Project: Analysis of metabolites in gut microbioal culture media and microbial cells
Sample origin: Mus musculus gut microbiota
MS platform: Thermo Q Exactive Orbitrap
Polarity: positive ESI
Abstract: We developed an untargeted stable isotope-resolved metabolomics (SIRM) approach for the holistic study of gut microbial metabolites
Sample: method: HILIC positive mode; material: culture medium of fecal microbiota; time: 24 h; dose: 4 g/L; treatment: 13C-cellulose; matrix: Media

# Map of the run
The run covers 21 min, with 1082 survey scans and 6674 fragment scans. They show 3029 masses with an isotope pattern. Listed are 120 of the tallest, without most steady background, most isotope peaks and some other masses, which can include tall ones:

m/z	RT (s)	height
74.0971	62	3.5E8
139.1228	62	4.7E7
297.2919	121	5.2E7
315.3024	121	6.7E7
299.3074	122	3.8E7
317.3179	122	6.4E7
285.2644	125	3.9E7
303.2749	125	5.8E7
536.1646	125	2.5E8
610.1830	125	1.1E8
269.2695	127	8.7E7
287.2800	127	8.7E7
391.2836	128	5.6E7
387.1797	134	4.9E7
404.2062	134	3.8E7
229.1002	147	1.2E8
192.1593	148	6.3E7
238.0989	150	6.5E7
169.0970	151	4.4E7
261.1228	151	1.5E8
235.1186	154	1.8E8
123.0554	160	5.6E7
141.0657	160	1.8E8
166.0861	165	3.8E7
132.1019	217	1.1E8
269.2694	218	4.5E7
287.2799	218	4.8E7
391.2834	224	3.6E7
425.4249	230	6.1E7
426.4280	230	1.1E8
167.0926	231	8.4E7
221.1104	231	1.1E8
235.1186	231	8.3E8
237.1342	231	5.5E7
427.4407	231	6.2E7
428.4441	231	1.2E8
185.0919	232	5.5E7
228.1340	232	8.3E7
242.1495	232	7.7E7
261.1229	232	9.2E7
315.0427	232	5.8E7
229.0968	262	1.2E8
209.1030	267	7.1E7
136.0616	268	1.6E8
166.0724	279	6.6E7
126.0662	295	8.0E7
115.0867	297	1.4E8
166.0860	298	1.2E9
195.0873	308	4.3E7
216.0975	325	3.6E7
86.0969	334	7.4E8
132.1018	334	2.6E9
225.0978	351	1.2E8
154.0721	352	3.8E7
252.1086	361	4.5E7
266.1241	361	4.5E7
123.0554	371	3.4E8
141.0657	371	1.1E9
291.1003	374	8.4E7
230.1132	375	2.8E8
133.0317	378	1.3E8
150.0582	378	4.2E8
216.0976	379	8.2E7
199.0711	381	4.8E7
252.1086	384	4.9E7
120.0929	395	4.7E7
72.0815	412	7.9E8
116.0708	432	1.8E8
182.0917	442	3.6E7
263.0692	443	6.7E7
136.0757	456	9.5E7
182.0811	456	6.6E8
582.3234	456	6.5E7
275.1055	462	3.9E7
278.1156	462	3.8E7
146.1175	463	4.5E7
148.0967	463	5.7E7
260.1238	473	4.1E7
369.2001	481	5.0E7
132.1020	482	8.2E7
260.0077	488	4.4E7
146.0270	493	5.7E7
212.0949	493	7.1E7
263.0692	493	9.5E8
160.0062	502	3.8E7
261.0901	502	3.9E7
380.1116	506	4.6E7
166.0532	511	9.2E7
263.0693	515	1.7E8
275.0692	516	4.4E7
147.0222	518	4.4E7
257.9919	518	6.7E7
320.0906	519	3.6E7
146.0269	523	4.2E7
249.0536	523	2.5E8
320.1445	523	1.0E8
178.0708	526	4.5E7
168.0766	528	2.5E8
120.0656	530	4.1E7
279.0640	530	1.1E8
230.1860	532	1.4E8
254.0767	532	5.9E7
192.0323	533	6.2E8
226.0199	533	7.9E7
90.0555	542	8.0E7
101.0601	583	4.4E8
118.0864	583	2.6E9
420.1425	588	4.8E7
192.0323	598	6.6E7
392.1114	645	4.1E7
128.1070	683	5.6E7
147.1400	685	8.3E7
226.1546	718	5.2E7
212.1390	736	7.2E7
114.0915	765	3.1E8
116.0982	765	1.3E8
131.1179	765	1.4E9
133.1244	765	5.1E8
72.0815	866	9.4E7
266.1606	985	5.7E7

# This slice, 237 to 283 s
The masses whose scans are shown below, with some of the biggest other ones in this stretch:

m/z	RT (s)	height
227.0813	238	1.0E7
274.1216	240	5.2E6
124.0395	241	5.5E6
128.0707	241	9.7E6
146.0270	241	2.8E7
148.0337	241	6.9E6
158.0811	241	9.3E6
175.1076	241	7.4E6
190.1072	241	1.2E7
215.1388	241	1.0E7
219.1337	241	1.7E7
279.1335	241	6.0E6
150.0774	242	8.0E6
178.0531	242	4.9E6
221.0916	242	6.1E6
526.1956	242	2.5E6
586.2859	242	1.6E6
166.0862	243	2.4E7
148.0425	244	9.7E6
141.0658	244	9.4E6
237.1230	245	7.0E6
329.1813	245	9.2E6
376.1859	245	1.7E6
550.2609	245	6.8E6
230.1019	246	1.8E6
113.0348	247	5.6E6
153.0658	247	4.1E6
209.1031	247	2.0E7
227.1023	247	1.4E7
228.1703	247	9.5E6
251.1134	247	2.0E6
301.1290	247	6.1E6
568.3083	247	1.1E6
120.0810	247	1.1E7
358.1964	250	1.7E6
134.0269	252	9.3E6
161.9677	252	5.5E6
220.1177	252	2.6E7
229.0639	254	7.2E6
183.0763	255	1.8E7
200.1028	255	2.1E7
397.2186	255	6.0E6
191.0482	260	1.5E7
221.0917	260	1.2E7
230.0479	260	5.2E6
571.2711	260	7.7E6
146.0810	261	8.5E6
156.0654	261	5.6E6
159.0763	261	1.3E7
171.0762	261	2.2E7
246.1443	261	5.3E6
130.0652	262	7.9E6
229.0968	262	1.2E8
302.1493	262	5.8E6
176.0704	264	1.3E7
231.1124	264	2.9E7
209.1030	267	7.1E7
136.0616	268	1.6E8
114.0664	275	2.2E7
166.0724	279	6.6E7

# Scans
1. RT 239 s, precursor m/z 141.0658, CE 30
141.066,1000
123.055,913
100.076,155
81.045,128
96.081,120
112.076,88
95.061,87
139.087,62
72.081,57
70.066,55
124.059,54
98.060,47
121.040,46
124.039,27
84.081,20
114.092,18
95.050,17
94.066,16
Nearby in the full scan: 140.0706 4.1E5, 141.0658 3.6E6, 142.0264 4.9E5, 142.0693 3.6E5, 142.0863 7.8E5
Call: C6H9N2O2+; most likely C6H8N2O2 as [M+H]+. No structure assigned.
Annotated peaks:
- 70.066: C4H8N+ (loss of C2HNO2)
- 81.045: C4H5N2+ (loss of C2H4O2)
- 95.061: C5H7N2+ (loss of CH2O2)
- 98.060: C5H8NO+ (loss of HNCO)
- 123.055: C6H7N2O+ (loss of H2O)
- 141.066: C6H9N2O2+ precursor
Possible structures for C6H8N2O2 [M+H]+ (probability):
- imidazole propionate, O=C(O)CCc1c[nH]cn1 0.48
- 2-(1,2-dihydropyrazin-2-yl)acetic acid, O=C(O)CC1C=NC=CN1 0.05
- something else 0.47

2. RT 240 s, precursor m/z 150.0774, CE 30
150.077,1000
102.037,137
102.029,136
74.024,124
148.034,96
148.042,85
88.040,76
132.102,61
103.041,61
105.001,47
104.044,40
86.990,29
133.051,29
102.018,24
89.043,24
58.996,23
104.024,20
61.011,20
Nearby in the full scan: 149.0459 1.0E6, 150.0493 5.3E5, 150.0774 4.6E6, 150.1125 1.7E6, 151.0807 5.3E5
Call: Ion formula probably C6H8N5+.

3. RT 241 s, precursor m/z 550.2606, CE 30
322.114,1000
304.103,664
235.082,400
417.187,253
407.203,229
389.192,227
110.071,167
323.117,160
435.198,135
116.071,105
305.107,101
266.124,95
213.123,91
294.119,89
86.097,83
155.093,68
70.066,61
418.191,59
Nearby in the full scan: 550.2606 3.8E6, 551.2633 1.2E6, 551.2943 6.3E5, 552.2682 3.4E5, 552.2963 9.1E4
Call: By mass alone: 155.093 C6H11N4O+, 116.071 C5H10NO2+, 86.097 C5H12N+, 70.066 C4H8N+.

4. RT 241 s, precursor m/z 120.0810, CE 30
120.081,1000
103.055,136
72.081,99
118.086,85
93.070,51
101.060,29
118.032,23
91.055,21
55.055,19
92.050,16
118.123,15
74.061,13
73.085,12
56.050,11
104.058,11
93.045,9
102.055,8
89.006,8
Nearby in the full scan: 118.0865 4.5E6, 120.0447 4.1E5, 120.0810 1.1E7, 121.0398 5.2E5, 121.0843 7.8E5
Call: Ion formula C8H10N+; adduct and structure open. Possibly formed in the source.

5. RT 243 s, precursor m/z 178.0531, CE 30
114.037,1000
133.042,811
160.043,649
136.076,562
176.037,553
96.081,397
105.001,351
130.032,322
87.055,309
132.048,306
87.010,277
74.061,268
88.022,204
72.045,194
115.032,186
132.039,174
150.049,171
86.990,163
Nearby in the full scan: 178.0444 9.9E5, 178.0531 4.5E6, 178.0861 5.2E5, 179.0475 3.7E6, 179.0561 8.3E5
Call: Ion formula C6H12NO3S+; adduct and structure open.
Annotated peaks:
- 72.045: C3H6NO+ (loss of C3H6O2S)
- 74.061: C3H8NO+ (loss of C3H4O2S)
- 86.990: C3H3OS+ (loss of C3H9NO2)
- 88.022: C3H6NS+ (loss of C3H6O3)
- 96.081: C6H10N+ (loss of H2O3S)
- 105.001: C3H5O2S+ (loss of C3H7NO)
- 114.037: C5H8NS+ (loss of CH2O2 + H2O)
- 130.032: C5H8NOS+ (loss of CH4O2)
- 132.048: C5H10NOS+ (loss of CH2O2)
- 160.043: C6H10NO2S+ (loss of H2O)
Possible structures for C6H11NO3S [M+H]+ (probability):
- 5-methyl-1-oxido-1,4-thiazinan-1-ium-3-carboxylic acid, CC1C[S+]([O-])CC(C(=O)O)N1 0.20
- something else 0.80

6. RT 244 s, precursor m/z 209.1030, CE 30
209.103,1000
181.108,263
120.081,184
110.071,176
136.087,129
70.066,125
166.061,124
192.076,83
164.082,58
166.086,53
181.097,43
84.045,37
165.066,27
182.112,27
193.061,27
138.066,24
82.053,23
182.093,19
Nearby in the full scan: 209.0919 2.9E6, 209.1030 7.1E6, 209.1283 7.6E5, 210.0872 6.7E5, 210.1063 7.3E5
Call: C9H13N4O2+; most likely C9H12N4O2 as [M+H]+. No structure assigned. Likely class: Carboxylic acids and derivatives.
Annotated peaks:
- 70.066: C4H8N+ (loss of C5H5N3O2)
- 84.045: C4H6NO+ (loss of C5H7N3O)
- 110.071: C5H8N3+ (loss of C4H5NO2)
- 120.081: C8H10N+ (loss of CH3N3O2)
- 136.087: C7H10N3+ (loss of C2H3NO2)
- 138.066: C6H8N3O+ (loss of C3H5NO)
- 164.082: C8H10N3O+ (loss of CH3NO)
- 165.066: C8H9N2O2+ (loss of CH4N2)
- 166.061: C7H8N3O2+ (loss of C2H5N)
- 181.108: C8H13N4O+ (loss of CO)
- 182.093: C8H12N3O2+ (loss of HCN)
- 192.076: C9H10N3O2+ (loss of NH3)
- 209.103: C9H13N4O2+ precursor
Possible structures (probability):
- 3-(1H-imidazol-5-ylmethyl)-6-methylpiperazine-2,5-dione, CC1NC(=O)C(Cc2cnc[nH]2)NC1=O as [M+H]+ (in silico) 0.10
- Alanylhistidine, CC(N)C(=O)NC(Cc1cnc[nH]1)C(=O)O as [M+H-H2O]+ 0.06
- 3-(1H-imidazol-5-ylmethyl)-1-methylpiperazine-2,5-dione, CN1CC(=O)NC(Cc2cnc[nH]2)C1=O as [M+H]+ 0.03
- something else 0.81

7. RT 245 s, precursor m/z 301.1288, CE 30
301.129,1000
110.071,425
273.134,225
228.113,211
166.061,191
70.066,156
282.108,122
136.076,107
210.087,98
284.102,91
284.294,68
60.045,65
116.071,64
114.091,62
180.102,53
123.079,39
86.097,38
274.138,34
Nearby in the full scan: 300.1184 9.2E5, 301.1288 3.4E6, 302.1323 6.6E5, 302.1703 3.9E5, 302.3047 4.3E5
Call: Ion formula C15H17N4O3+; adduct and structure open. Likely class: Carboxylic acids and derivatives.
Annotated peaks:
- 60.045: C2H6NO+
- 70.066: C4H8N+
- 86.097: C5H12N+
- 110.071: C5H8N3+ (loss of C10H9NO3)
- 114.091: C6H12NO+ (loss of C9H5N3O2)
- 116.071: C5H10NO2+ (loss of C10H7N3O)
- 136.076: C8H10NO+ (loss of C7H7N3O2)
- 166.061: C7H8N3O2+ (loss of C8H9NO)
- 180.102: C10H14NO2+ (loss of C5H3N3O)
- 210.087: C9H12N3O3+ (loss of C6H5N)
- 228.113: C13H14N3O+ (loss of C2H3NO2)
- 273.134: C14H17N4O2+ (loss of CO)
- 284.102: C15H14N3O3+ (loss of NH3)
- 301.129: C15H17N4O3+ precursor
Possible structures (probability):
- YH dipeptide, NC(Cc1ccc(O)cc1)C(=O)NC(Cc1cnc[nH]1)C(=O)O as [M+H-H2O]+ 0.24
- histidyltyrosine, NC(Cc1cnc[nH]1)C(=O)NC(Cc1ccc(O)cc1)C(=O)O as [M+H-H2O]+ 0.05
- O=C1NC(Cc2cnc[nH]2)C(=O)NC1Cc1ccc(O)cc1 as [M+H]+ (in silico) 0.03
- something else 0.68

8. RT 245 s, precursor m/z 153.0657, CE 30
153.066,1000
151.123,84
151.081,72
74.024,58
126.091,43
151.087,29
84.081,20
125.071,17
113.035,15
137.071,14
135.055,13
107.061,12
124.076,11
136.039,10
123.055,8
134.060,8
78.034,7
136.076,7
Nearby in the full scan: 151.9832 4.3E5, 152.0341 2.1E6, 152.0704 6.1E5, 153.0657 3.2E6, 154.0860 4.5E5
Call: C7H9N2O2+; most likely C7H8N2O2 as [M+H]+. No structure assigned.

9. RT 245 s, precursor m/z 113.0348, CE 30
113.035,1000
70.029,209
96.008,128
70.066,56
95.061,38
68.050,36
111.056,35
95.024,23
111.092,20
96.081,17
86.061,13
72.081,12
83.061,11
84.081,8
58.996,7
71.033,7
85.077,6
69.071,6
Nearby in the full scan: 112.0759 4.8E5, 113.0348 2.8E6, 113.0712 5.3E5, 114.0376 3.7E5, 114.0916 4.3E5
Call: Appears at about the same time as scan 8, whose fragments include this mass, so it may be a piece formed before the scan. Going by this scan only: C4H5N2O2+; most likely C4H4N2O2 as [M+H]+. No structure assigned. This scan alone may not settle the call.
Annotated peaks:
- 70.029: C3H4NO+ (loss of HNCO)
- 95.024: C4H3N2O+ (loss of H2O)
- 96.008: C4H2NO2+ (loss of NH3)
- 113.035: C4H5N2O2+ precursor
Possible structures for C4H4N2O2 [M+H]+ (probability):
- Uracil, O=c1cc[nH]c(=O)[nH]1 0.32
- something else 0.68

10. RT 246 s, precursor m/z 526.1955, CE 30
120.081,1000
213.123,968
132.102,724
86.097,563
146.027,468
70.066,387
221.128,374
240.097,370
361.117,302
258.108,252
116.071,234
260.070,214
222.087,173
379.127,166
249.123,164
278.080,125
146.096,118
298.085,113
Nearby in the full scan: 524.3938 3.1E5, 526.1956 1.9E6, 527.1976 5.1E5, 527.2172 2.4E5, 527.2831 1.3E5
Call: By mass alone: 146.096 C10H12N+, 120.081 C8H10N+, 116.071 C5H10NO2+, 86.097 C5H12N+, 70.066 C4H8N+. Commonly read as 120.081 (phenylalanine immonium), 86.097 (leucine or isoleucine immonium), 70.066 (proline immonium), though other structures fit.

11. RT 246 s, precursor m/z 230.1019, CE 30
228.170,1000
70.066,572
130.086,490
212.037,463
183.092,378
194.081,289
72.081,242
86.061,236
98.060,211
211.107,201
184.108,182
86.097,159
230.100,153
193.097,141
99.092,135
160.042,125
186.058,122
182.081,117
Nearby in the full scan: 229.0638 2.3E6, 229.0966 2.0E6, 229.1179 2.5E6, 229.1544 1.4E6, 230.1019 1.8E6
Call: Ion formula probably C10H16NO5+. This spectrum alone may not be enough to confirm it. The spectrum may be mixed.

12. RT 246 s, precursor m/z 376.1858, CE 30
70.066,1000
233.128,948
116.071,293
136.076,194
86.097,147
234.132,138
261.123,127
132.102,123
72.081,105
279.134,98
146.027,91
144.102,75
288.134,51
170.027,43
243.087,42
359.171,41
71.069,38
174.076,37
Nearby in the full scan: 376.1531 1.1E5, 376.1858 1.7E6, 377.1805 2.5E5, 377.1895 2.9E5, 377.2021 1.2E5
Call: [M+H]+ of C19H25N3O5; a weak lead is Pro-Tyr-Pro, O=C(NC(Cc1ccc(O)cc1)C(=O)N1CCCC1C(=O)O)C1CCCN1 or something close to it.
Annotated peaks:
- 70.066: C4H8N+
- 72.081: C4H10N+
- 86.097: C5H12N+
- 116.071: C5H10NO2+
- 132.102: C6H14NO2+
- 136.076: C8H10NO+
- 144.102: C7H14NO2+
- 233.128: C13H17N2O2+ (loss of C6H9NO3)
- 261.123: C14H17N2O3+ (loss of C5H9NO2)
- 279.134: C14H19N2O4+ (loss of C5H7NO)
- 288.134: C15H18N3O3+ (loss of C4H8O2)
Possible structures for C19H25N3O5 [M+H]+ (probability):
- Pro-Tyr-Pro, O=C(NC(Cc1ccc(O)cc1)C(=O)N1CCCC1C(=O)O)C1CCCN1 0.41
- something else 0.59

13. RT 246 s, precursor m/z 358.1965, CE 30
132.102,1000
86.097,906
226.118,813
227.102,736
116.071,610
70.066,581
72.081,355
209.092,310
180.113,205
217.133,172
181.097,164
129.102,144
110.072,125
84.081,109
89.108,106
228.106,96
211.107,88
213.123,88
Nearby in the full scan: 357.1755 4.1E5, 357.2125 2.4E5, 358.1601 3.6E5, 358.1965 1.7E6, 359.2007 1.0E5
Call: C16H28N3O6+; most likely C16H27N3O6 as [M+H]+. No structure assigned.
Annotated peaks:
- 70.066: C4H8N+
- 72.081: C4H10N+
- 84.081: C5H10N+
- 86.097: C5H12N+
- 89.108: C4H13N2+
- 110.072: C5H8N3+
- 116.071: C5H10NO2+
- 129.102: C6H13N2O+
- 132.102: C6H14NO2+
- 180.113: C9H14N3O+ (loss of C7H14O5)
- 181.097: C9H13N2O2+ (loss of C7H15NO4)
- 209.092: C10H13N2O3+ (loss of C6H15NO3)
- 211.107: C10H15N2O3+ (loss of C6H13NO3)
- 213.123: C10H17N2O3+ (loss of C6H11NO3)
- 217.133: C13H17N2O+
- 226.118: C10H16N3O3+ (loss of C6H12O3)
- 227.102: C10H15N2O4+ (loss of C6H13NO2)

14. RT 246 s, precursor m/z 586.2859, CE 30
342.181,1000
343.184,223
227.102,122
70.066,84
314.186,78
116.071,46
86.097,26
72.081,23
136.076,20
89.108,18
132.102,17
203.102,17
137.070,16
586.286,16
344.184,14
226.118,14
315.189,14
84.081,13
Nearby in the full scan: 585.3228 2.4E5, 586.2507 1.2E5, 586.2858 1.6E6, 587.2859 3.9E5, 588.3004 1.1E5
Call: Ion formula probably C29H40N5O8+.
Annotated peaks:
- 70.066: C4H8N+
- 116.071: C5H10NO2+
- 227.102: C10H15N2O4+
- 314.186: C18H24N3O2+
- 342.181: C19H24N3O3+
- 586.286: C29H40N5O8+ precursor

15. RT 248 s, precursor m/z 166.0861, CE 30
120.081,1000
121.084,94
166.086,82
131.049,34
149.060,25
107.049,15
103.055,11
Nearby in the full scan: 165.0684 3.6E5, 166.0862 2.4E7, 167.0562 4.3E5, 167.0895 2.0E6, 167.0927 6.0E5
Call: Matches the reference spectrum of Phenylalanine. Formula C9H11NO2, ion [M+H]+, structure NC(Cc1ccccc1)C(=O)O. Compound class: Carboxylic acids and derivatives.
Annotated peaks:
- 103.055: C8H7+ (loss of CH5NO2)
- 107.049: C7H7O+ (loss of C2H5NO)
- 120.081: C8H10N+ (loss of CH2O2)
- 131.049: C9H7O+ (loss of H2O + NH3)
- 149.060: C9H9O2+ (loss of NH3)
- 166.086: C9H12NO2+ precursor

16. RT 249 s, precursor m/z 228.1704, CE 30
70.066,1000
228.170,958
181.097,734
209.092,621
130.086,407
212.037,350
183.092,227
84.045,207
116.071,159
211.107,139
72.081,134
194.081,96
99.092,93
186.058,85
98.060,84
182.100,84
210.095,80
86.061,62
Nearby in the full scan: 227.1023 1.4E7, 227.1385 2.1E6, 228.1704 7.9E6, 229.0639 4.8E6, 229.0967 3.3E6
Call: Ion formula probably C11H22N3O2+. This spectrum alone may not be enough to confirm it.

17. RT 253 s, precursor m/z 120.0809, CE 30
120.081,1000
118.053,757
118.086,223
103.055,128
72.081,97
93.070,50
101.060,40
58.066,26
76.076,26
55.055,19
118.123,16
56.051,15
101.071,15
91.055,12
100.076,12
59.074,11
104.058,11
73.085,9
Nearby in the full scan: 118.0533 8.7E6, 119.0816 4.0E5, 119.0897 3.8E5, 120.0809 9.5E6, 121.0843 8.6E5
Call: Ion formula C8H10N+; adduct and structure open. This scan alone may not settle the call.

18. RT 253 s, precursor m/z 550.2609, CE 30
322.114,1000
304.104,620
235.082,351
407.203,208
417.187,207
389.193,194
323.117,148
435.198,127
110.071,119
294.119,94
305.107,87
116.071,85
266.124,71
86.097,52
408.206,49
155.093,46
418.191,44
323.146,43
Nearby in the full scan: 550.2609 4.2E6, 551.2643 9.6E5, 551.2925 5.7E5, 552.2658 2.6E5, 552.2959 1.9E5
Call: By mass alone: 116.071 C5H10NO2+, 86.097 C5H12N+.

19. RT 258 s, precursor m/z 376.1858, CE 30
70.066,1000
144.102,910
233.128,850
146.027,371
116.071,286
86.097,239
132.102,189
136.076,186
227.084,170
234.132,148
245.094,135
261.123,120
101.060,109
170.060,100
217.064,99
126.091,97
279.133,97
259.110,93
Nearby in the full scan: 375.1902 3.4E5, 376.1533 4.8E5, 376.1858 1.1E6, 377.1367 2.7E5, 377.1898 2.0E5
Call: [M+H]+ of C19H25N3O5; a weak lead is Pro-Tyr-Pro, O=C(NC(Cc1ccc(O)cc1)C(=O)N1CCCC1C(=O)O)C1CCCN1 or something close to it.
Annotated peaks:
- 70.066: C4H8N+
- 86.097: C5H12N+
- 101.060: C5H9O2+
- 116.071: C5H10NO2+
- 126.091: C7H12NO+
- 132.102: C6H14NO2+
- 136.076: C8H10NO+
- 144.102: C7H14NO2+
- 170.060: C11H8NO+
- 217.064: C16H9O+
- 233.128: C13H17N2O2+ (loss of C6H9NO3)
- 245.094: C16H11N3+•
- 261.123: C14H17N2O3+ (loss of C5H9NO2)
- 279.133: C14H19N2O4+ (loss of C5H7NO)
Possible structures for C19H25N3O5 [M+H]+ (probability):
- Pro-Tyr-Pro, O=C(NC(Cc1ccc(O)cc1)C(=O)N1CCCC1C(=O)O)C1CCCN1 0.41
- something else 0.59

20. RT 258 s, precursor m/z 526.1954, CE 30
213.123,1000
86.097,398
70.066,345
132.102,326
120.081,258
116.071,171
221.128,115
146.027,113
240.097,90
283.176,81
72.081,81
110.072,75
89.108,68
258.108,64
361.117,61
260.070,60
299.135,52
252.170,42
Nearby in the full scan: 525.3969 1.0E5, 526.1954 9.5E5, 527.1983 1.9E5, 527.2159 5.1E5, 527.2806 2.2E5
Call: By mass alone: 120.081 C8H10N+, 116.071 C5H10NO2+, 89.108 C4H13N2+, 86.097 C5H12N+, 72.081 C4H10N+, 70.066 C4H8N+. Commonly read as 120.081 (phenylalanine immonium), 86.097 (leucine or isoleucine immonium), 70.066 (proline immonium), though other structures fit.

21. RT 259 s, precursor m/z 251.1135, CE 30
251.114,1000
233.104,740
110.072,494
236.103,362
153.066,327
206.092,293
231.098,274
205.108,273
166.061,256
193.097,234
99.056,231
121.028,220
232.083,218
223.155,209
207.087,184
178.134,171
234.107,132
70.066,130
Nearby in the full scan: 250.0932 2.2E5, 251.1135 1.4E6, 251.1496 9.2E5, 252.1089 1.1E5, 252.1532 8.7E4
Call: Formula candidates: C11H15N4O3+ 0.74. The first would be C11H14N4O3 as [M+H]+. If C11H15N4O3+: assigned product ions: 233.104 C11H13N4O2+, 207.087 C9H11N4O2+, 206.092 C10H12N3O2+, 205.108 C10H13N4O+, 193.097 C10H13N2O2+, 166.061 C7H8N3O2+, 153.066 C7H9N2O2+, 121.028 C7H5O2+, 110.072 C5H8N3+, 99.056 C4H7N2O+, 70.066 C4H8N+. Precursor loses H2O to 233.104, CH3NO to 206.092, CH2O2 to 205.108.

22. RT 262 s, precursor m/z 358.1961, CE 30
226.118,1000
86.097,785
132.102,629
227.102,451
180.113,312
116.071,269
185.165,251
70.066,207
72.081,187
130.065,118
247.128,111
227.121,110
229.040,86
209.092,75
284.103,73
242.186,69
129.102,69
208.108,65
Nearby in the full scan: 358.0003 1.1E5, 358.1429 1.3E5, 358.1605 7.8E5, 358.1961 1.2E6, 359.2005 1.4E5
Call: C16H28N3O6+; most likely C16H27N3O6 as [M+H]+. No structure assigned.
Annotated peaks:
- 70.066: C4H8N+
- 72.081: C4H10N+
- 86.097: C5H12N+
- 116.071: C5H10NO2+
- 129.102: C6H13N2O+
- 130.065: C9H8N+
- 132.102: C6H14NO2+
- 180.113: C9H14N3O+ (loss of C7H14O5)
- 185.165: C10H21N2O+ (loss of C6H7NO5)
- 208.108: C10H14N3O2+ (loss of C6H14O4)
- 209.092: C10H13N2O3+ (loss of C6H15NO3)
- 226.118: C10H16N3O3+ (loss of C6H12O3)
- 227.102: C10H15N2O4+ (loss of C6H13NO2)
- 242.186: C12H24N3O2+ (loss of C4H4O4)
- 247.128: C10H19N2O5+ (loss of C6H9NO)

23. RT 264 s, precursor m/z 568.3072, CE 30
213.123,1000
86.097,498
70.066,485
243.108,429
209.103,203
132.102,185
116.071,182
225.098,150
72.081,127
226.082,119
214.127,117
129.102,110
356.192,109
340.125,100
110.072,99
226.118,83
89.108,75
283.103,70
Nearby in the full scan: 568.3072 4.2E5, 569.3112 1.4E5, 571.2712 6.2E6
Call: [M+H]+ of C25H41N7O8; a weak lead is CCC(C)C(NC(=O)C(CC(N)=O)NC(=O)C(N)CCC(N)=O)C(=O)N1CCCC1C(=O)N1CCCC1C(=O)O or something close to it.
Annotated peaks:
- 70.066: C4H8N+
- 72.081: C4H10N+
- 86.097: C5H12N+
- 89.108: C4H13N2+
- 110.072: C5H8N3+
- 116.071: C5H10NO2+
- 129.102: C6H13N2O+
- 132.102: C6H14NO2+
- 213.123: C10H17N2O3+
- 226.082: C9H12N3O4+
- 226.118: C10H16N3O3+
- 283.103: C11H15N4O5+
- 340.125: C13H18N5O6+
- 356.192: C15H26N5O5+
Possible structures for C25H41N7O8 [M+H]+ (probability):
- CCC(C)C(NC(=O)C(CC(N)=O)NC(=O)C(N)CCC(N)=O)C(=O)N1CCCC1C(=O)N1CCCC1C(=O)O 0.32
- CC(C)CC(NC(=O)C(CC(N)=O)NC(=O)C(N)CCC(N)=O)C(=O)N1CCCC1C(=O)N1CCCC1C(=O)O (in silico) 0.04
- something else 0.64

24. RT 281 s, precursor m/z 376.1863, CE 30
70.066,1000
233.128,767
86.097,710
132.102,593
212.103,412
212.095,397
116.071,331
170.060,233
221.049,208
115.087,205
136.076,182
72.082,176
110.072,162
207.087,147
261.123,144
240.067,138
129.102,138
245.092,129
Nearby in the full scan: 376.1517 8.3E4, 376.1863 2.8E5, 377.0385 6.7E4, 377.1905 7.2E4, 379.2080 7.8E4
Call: Ion formula probably C19H26N3O5+.
Annotated peaks:
- 70.066: C4H8N+
- 72.082: C4H10N+
- 86.097: C5H12N+
- 110.072: C5H8N3+
- 115.087: C5H11N2O+
- 116.071: C5H10NO2+
- 129.102: C6H13N2O+
- 132.102: C6H14NO2+
- 136.076: C8H10NO+
- 170.060: C11H8NO+
- 212.095: C13H12N2O+•
- 212.103: C9H14N3O3+ (loss of C10H12O2)
- 233.128: C13H17N2O2+ (loss of C6H9NO3)
- 245.092: C13H13N2O3+ (loss of C6H13NO2)
- 261.123: C14H17N2O3+ (loss of C5H9NO2)
Possible structures for C19H25N3O5 [M+H]+ (probability):
- Pro-Tyr-Pro, O=C(NC(Cc1ccc(O)cc1)C(=O)N1CCCC1C(=O)O)C1CCCN1 0.20
- O=C(NC(Cc1cccc(O)c1)C(=O)N1CCCC1C(=O)O)C1CCCN1 (in silico) 0.04
- O=C(NC(Cc1ccccc1O)C(=O)N1CCCC1C(=O)O)C1CCCN1 (in silico) 0.04
- Tyr-Pro-Pro, NC(Cc1ccc(O)cc1)C(=O)N1CCCC1C(=O)N1CCCC1C(=O)O 0.04
- something else 0.68

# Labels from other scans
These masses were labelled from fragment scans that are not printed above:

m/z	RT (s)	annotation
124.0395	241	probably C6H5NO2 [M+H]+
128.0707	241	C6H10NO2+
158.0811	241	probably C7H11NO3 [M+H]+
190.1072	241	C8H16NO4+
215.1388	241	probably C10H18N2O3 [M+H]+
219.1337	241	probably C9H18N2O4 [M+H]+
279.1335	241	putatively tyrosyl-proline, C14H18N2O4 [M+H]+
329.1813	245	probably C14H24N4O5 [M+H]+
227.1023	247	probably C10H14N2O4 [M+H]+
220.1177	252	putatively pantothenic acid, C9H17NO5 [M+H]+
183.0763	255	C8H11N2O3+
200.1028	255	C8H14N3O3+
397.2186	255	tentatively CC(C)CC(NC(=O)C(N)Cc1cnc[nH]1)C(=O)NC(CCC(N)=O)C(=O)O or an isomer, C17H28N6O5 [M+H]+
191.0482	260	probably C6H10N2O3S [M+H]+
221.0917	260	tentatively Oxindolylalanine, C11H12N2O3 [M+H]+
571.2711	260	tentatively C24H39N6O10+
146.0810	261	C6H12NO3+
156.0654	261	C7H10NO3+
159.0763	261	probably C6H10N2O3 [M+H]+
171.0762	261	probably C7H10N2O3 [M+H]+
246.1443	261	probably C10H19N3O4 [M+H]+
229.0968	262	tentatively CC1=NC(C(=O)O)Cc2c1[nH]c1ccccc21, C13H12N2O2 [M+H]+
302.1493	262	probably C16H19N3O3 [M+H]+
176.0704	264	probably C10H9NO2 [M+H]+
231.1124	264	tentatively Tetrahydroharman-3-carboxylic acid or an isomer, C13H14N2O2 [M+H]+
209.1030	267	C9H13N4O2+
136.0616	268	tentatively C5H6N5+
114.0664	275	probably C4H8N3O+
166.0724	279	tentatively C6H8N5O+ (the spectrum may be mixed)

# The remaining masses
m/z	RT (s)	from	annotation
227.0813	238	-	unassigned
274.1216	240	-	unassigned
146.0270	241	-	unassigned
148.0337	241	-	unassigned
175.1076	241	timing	probably [M+NH4]+ of the molecule that gives 158.0811 (C7H11NO3)
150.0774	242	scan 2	tentatively C6H8N5+
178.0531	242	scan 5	C6H12NO3S+
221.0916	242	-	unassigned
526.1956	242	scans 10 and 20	unassigned
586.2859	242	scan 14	tentatively C29H40N5O8+
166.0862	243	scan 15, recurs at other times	putatively Phenylalanine, C9H11NO2 [M+H]+ (perhaps background, or a peak's tail)
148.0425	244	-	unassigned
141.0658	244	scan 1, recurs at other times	probably C6H8N2O2 [M+H]+ (perhaps background, or a peak's tail)
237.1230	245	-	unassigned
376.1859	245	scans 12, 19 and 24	tentatively Pro-Tyr-Pro or an isomer, C19H25N3O5 [M+H]+
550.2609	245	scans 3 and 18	unassigned
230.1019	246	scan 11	tentatively C10H16NO5+ (the spectrum may be mixed)
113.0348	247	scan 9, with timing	C4H5N2O2+, probably an in-source fragment of the molecule that gives 153.0658 (C7H8N2O2)
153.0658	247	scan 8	probably C7H8N2O2 [M+H]+
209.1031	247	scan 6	probably C9H12N4O2 [M+H]+
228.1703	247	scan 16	tentatively C11H22N3O2+
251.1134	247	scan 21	unassigned
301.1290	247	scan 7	C15H17N4O3+
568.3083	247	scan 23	tentatively CCC(C)C(NC(=O)C(CC(N)=O)NC(=O)C(N)CCC(N)=O)C(=O)N1CCCC1C(=O)N1CCCC1C(=O)O or an isomer, C25H41N7O8 [M+H]+
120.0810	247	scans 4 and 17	probably C8H10N+
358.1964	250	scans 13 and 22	probably C16H27N3O6 [M+H]+
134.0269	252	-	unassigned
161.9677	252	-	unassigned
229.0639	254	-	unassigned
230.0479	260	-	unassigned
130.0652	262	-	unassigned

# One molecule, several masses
- At 241 s, 2 masses probably come from one molecule, C7H11NO3: 158.0811 [M+H]+ and 175.1076 [M+NH4]+.
- At 247 s, 2 masses probably come from one molecule, C7H8N2O2: 153.0658 [M+H]+ and 113.0348 fragment.